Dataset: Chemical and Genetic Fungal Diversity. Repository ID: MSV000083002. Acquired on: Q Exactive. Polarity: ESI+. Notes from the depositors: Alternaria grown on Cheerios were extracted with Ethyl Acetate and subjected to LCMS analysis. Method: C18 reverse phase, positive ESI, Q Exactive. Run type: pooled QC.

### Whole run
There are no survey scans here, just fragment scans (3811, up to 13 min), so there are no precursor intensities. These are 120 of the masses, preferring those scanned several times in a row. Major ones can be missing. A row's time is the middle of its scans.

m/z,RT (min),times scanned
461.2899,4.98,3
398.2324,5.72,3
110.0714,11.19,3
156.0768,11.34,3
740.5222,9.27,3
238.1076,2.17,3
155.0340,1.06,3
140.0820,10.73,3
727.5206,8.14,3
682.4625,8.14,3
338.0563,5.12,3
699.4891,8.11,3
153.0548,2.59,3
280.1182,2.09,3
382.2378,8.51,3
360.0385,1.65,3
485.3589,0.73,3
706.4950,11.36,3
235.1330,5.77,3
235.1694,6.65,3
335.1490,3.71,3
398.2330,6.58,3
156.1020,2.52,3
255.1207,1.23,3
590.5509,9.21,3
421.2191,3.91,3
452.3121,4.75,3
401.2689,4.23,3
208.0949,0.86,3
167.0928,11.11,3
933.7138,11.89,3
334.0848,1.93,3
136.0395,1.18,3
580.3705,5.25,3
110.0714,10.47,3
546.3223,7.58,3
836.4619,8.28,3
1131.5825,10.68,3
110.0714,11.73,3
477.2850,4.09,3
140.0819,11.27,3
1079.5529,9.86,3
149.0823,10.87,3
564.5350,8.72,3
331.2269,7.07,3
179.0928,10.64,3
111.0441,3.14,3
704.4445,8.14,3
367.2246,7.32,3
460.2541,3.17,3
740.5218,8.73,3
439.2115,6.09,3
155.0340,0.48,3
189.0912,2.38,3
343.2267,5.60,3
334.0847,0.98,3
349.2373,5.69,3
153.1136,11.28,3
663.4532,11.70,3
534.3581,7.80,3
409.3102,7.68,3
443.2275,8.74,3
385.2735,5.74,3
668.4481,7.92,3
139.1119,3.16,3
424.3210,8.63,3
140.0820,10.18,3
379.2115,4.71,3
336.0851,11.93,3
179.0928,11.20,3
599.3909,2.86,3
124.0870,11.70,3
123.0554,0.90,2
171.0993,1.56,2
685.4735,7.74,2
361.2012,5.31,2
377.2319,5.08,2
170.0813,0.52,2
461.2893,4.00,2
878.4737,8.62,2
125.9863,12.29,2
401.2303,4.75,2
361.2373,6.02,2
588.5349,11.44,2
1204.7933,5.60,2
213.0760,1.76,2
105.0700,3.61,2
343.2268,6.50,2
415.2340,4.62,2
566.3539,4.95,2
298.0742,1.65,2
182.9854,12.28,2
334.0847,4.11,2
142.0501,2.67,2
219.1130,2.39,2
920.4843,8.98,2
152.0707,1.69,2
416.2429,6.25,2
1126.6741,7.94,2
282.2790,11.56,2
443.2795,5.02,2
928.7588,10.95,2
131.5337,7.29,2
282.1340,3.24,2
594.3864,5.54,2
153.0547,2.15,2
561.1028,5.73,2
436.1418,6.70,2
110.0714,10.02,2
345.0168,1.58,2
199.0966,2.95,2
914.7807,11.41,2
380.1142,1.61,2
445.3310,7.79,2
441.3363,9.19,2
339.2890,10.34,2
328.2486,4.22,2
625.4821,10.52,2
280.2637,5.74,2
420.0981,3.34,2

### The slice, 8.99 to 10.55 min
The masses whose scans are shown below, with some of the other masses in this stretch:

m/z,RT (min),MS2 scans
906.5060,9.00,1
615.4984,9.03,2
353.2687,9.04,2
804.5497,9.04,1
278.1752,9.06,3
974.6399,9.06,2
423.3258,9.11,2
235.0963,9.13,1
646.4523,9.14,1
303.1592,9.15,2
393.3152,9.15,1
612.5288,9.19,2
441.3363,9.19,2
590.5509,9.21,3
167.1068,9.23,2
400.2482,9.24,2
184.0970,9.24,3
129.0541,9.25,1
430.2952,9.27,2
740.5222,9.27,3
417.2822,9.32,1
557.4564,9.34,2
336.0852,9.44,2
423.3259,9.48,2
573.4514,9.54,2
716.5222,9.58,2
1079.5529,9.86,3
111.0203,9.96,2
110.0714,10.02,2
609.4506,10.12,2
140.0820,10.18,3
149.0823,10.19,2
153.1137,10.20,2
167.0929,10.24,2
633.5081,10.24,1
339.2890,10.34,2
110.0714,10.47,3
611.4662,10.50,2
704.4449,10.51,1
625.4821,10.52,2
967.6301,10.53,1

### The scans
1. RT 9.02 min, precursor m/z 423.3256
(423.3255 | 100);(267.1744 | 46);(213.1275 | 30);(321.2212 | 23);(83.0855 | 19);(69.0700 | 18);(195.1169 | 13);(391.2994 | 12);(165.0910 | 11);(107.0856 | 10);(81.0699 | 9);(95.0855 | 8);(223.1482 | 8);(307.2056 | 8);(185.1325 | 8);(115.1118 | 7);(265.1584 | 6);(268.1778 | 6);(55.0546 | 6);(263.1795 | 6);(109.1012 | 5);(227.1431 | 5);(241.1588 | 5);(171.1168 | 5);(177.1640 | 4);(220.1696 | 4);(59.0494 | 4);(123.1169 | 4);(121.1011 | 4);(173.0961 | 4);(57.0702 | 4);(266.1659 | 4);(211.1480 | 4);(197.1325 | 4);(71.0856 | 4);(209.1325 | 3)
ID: Tentative composition C29H43O2+. Confidence 0.64.

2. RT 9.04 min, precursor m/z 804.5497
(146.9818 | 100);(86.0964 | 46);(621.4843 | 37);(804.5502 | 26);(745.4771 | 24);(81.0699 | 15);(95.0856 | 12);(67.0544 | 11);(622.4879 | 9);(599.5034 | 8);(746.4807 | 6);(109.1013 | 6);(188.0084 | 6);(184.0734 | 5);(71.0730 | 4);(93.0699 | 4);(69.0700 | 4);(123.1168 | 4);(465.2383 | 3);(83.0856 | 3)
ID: Fragment formulas: 146.9818 C2H5NaO4P+, 86.0964 C5H12N+. A weak lead: PC 36:4, C44H80NO8P, [M+Na]+. Confidence 0.60.

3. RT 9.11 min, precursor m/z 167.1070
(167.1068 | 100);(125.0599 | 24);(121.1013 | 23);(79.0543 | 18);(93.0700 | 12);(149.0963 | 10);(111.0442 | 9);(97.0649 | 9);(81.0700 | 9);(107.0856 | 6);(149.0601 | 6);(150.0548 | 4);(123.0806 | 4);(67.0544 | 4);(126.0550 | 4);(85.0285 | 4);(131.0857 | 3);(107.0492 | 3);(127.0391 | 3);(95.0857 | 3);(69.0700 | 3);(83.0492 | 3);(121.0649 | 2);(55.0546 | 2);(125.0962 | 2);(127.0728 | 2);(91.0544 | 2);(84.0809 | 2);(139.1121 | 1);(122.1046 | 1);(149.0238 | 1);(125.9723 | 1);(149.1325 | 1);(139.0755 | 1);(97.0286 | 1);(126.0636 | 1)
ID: Peaks explained: 149.0963 C10H13O+, 125.0599 C7H9O2+, 121.1013 C9H13+, 111.0442 C6H7O2+, 93.0700 C7H9+, 79.0543 C6H7+. Ion formula C10H15O2+; adduct and structure open. Confidence 1.00.

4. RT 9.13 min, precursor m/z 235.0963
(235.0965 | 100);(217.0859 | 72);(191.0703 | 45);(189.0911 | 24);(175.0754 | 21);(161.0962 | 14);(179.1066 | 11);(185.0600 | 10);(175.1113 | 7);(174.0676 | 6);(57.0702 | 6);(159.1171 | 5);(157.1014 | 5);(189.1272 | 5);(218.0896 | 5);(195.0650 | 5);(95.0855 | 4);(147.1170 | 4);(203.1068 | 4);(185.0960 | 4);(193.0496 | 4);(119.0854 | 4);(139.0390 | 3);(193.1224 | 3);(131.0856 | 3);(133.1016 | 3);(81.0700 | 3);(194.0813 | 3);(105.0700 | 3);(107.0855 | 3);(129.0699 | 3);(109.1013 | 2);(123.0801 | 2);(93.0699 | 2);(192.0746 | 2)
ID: Fragment formulas: 217.0859 C13H13O3+, 191.0703 C11H11O3+, 189.0911 C12H13O2+. Ion C13H15O4+, likely [M+H]+ of C13H14O4; structure open. Confidence 0.84.

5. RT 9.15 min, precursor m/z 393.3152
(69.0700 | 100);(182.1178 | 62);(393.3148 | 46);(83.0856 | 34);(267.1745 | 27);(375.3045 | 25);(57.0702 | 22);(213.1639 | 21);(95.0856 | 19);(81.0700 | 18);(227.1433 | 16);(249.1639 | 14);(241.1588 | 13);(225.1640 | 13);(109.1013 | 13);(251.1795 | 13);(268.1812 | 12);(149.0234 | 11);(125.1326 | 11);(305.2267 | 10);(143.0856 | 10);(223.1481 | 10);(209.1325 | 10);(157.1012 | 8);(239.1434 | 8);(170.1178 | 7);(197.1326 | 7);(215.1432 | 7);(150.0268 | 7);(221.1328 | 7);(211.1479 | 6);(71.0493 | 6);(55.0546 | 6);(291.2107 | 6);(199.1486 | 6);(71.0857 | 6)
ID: Assigned product ions: 375.3045 C28H39+, 267.1745 C19H23O+, 213.1639 C16H21+, 83.0856 C6H11+, 69.0700 C5H9+, 57.0702 C4H9+. Ion formula C28H41O+; adduct and structure open. Confidence 0.96.

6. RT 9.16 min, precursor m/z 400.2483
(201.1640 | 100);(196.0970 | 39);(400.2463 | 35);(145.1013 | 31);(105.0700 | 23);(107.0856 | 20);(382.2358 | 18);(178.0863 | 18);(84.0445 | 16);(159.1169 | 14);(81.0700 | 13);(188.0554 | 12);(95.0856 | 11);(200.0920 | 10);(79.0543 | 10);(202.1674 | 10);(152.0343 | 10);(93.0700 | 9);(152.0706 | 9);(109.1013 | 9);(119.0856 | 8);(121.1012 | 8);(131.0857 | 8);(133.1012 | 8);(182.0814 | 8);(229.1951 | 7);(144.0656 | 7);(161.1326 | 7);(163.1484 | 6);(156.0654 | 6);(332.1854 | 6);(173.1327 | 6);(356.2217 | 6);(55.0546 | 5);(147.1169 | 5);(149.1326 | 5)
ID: Fragment formulas: 201.1640 C15H21+, 196.0970 C10H14NO3+. [M+H]+ of C24H33NO4. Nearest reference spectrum Altersetin, CC=CC=CC1C=CC2CC(C)CCC2C1(C)C(O)=C1C(=O)C(C(C)O)N=C1O; the fit is partial, so an isomer is as likely. Alternative with the same formula: CC=CC=CC1C=CC2CC(C)CCC2C1(C)C(=O)c1c(O)[nH]c(C(C)O)c1O.

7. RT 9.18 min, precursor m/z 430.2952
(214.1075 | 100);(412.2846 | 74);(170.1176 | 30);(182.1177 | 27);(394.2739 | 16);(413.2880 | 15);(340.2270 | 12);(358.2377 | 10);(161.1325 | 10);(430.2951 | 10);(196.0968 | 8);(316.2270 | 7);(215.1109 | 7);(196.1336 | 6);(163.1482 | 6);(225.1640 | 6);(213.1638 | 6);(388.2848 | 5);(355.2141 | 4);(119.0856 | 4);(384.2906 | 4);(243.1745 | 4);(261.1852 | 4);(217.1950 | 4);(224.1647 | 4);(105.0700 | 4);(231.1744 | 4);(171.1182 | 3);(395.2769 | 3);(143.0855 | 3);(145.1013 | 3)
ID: Fragments: 412.2846 C26H38NO3+, 394.2739 C26H36NO2+, 340.2270 C22H30NO2+, 214.1075 C10H16NO4+, 182.1177 C10H16NO2+, 170.1176 C9H16NO2+. C26H39NO4, [M+H]+, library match (level 2). SMILES CCC(C)c1c(O)c(C(=O)C2C3C(C)CC(C)CC3C=CC2C2(C)OC2C)c(O)n1C

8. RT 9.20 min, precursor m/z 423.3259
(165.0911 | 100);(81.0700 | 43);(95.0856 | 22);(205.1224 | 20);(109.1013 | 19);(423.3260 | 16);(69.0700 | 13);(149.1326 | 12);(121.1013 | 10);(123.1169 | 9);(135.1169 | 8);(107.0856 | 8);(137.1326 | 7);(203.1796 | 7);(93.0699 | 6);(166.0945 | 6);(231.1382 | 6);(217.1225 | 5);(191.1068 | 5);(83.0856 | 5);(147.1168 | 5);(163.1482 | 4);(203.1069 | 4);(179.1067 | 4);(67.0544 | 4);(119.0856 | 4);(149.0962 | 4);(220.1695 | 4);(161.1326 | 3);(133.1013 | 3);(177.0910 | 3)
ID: Peaks explained: 165.0911 C10H13O2+, 95.0856 C7H11+, 81.0700 C6H9+. Ion formula C29H43O2+; adduct and structure open. Confidence 1.00. Class: Prenol lipids.

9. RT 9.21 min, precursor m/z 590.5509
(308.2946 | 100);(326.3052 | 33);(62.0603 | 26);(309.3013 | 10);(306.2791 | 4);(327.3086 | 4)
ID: Assigned product ions: 326.3052 C20H40NO2+, 308.2946 C20H38NO+. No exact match. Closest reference: Cer 36:2;O2 ([M+H-H2O]+ 546.5245), shifted by +44.0262 (+C2H4O). That gives C38H72NO3+. The link is tentative.

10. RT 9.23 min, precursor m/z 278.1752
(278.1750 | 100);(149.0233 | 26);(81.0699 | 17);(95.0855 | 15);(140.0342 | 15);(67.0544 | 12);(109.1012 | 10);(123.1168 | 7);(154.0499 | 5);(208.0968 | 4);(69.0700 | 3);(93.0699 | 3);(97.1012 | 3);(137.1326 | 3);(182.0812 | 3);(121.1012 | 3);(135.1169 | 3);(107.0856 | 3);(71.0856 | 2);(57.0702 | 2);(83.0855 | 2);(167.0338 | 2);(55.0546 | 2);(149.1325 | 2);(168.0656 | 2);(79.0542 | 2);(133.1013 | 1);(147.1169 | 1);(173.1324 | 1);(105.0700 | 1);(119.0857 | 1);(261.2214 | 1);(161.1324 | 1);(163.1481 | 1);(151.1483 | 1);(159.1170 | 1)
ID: Assigned ions: 149.0233 C8H5O3+, 81.0699 C6H9+. Ion C16H24NO3+, likely [M+H]+ of C16H23NO3; structure open. Confidence 0.97.
Candidates for C16H23NO3 [M+H]+, with the chance of each: Cordypyridone B, C=CC1(C)CC(C)CC(C)C1c1c(O)ccn(O)c1=O 0.18 | CC1CC(C)C2c3c(ccn(O)c3=O)OC(C)C2(C)C1 0.08 | Asperpyridone A, COn1ccc2c(c1=O)C1C(C)CC(C)CC1C(C)O2 0.04 | Hypocrellutin A, CC1CC(C)C2c3c(ccn(O)c3=O)OC(C)(C1)C2C 0.04 | Methyl pyridoxatin, C=CC1CC(C)CC(C)C1c1c(O)ccn(OC)c1=O 0.03 | something else 0.63

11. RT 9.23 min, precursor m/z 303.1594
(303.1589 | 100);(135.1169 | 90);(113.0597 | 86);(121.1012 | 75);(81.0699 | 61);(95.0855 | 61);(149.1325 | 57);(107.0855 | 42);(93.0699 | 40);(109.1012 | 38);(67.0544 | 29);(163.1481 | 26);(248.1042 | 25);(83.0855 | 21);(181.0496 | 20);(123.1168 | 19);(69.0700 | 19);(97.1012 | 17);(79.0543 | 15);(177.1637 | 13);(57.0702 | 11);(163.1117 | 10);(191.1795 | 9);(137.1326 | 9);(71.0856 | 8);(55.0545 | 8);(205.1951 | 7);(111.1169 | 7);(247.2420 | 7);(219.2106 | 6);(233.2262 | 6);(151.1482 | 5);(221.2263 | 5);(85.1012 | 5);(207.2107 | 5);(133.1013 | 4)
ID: Ion formula C18H23O4+; adduct and structure open. Confidence 0.96.

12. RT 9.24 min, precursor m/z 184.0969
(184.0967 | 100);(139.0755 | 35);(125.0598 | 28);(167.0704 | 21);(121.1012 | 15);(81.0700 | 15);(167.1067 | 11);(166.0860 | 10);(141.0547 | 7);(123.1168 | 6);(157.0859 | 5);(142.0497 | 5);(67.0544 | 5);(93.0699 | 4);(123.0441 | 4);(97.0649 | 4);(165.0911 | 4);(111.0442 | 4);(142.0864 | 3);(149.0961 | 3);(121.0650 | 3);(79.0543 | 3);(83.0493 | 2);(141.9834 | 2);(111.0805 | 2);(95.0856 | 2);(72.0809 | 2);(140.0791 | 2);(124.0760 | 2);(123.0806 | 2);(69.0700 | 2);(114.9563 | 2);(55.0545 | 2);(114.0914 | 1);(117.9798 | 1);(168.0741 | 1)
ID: Ion formula C9H14NO3+; adduct and structure open. Confidence 1.00.
Candidates for C9H13NO3 [M+H]+, with the chance of each: 3-Aipta, CC(=O)C1=C(O)C(C(C)C)NC1=O 0.18 | something else 0.82

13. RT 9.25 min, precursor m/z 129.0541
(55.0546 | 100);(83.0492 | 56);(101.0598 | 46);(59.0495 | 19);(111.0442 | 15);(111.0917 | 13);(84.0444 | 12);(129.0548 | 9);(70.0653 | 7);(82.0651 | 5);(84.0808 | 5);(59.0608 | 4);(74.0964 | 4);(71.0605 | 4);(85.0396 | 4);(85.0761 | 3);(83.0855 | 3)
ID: Peaks explained: 101.0598 C5H9O2+, 83.0492 C5H7O+, 59.0495 C3H7O+, 55.0546 C4H7+. Ion C6H9O3+, likely [M+H]+ of C6H8O3; structure open. Confidence 0.80. Class: Lactones.
Candidates for C6H8O3 [M+H]+, with the chance of each: Oxepane-2,7-dione, O=C1CCCCC(=O)O1 0.14 | something else 0.86

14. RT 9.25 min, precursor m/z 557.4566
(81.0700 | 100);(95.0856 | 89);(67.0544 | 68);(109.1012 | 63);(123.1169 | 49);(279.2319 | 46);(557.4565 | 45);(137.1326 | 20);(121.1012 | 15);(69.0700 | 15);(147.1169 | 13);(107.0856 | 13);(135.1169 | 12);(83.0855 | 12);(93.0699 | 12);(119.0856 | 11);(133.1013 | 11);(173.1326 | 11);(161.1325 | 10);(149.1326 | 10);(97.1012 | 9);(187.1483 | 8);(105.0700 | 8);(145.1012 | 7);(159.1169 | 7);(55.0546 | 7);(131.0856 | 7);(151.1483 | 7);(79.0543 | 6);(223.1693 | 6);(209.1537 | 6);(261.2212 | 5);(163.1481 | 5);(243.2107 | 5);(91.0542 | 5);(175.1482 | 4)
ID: Fragments: 279.2319 C18H31O2+, 123.1169 C9H15+, 109.1012 C8H13+, 95.0856 C7H11+, 81.0700 C6H9+, 67.0544 C5H7+. Ion formula C36H61O4+; adduct and structure open. Confidence 1.00.

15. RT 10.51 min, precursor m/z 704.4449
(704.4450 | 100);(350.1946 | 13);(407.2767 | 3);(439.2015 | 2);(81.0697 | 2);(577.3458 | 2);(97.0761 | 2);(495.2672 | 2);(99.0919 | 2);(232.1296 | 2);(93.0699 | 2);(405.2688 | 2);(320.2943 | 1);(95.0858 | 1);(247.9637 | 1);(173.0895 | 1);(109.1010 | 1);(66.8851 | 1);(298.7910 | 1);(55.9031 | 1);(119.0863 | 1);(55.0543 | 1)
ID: Fragments: 577.3458 C29H50N2NaO8+, 350.1946 C17H29NNaO5+, 97.0761 C5H9N2+, 81.0697 C6H9+. Ion C36H63N3NaO9+, likely [M+Na]+ of C36H63N3O9; structure open. Confidence 0.95. Class: Peptidomimetics.

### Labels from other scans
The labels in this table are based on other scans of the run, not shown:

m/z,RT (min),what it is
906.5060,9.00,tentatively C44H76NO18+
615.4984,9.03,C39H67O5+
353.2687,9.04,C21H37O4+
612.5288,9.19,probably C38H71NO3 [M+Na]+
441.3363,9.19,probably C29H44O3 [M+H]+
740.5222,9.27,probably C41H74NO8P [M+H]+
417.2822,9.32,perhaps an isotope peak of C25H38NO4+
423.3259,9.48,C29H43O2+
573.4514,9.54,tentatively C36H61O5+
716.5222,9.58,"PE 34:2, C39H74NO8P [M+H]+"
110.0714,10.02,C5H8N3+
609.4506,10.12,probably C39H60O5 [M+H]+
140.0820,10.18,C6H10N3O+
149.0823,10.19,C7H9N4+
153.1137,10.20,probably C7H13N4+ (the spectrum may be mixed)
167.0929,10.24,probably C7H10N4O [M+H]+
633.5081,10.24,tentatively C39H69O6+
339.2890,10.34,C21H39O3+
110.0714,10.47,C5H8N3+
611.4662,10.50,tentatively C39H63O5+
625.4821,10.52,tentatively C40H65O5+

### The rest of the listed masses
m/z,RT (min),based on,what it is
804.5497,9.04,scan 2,"tentatively PC 36:4, C44H80NO8P [M+Na]+"
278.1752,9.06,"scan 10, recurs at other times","probably C16H23NO3 [M+H]+ (perhaps background, or a peak's tail)"
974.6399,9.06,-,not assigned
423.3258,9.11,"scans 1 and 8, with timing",probably [M+H-H2O]+ of the molecule that gives 441.3363 (C29H44O3)
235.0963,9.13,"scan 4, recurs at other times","probably C13H14O4 [M+H]+ (perhaps background, or a peak's tail)"
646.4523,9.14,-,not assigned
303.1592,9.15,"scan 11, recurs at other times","C18H23O4+ (perhaps background, or a peak's tail)"
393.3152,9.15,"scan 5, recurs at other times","C28H41O+ (perhaps background, or a peak's tail)"
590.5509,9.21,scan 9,C38H72NO3+
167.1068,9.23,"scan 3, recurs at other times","C10H15O2+ (perhaps background, or a peak's tail)"
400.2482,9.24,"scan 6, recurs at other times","tentatively Altersetin or an isomer, C24H33NO4 [M+H]+ (perhaps background, or a peak's tail)"
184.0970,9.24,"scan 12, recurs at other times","C9H14NO3+ (perhaps background, or a peak's tail)"
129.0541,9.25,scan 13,probably C6H8O3 [M+H]+
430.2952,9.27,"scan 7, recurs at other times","putatively CCC(C)c1c(O)c(C(=O)C2C3C(C)CC(C)CC3C=CC2C2(C)OC2C)c(O)n1C, C26H39NO4 [M+H]+ (perhaps background, or a peak's tail)"
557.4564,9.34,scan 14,C36H61O4+
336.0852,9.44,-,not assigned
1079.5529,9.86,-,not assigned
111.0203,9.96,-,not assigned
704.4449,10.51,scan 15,probably C36H63N3O9 [M+Na]+
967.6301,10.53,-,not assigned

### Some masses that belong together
- At 9.19 min, 2 masses probably come from one molecule, C29H44O3: 441.3363 [M+H]+ and 423.3258 [M+H-H2O]+.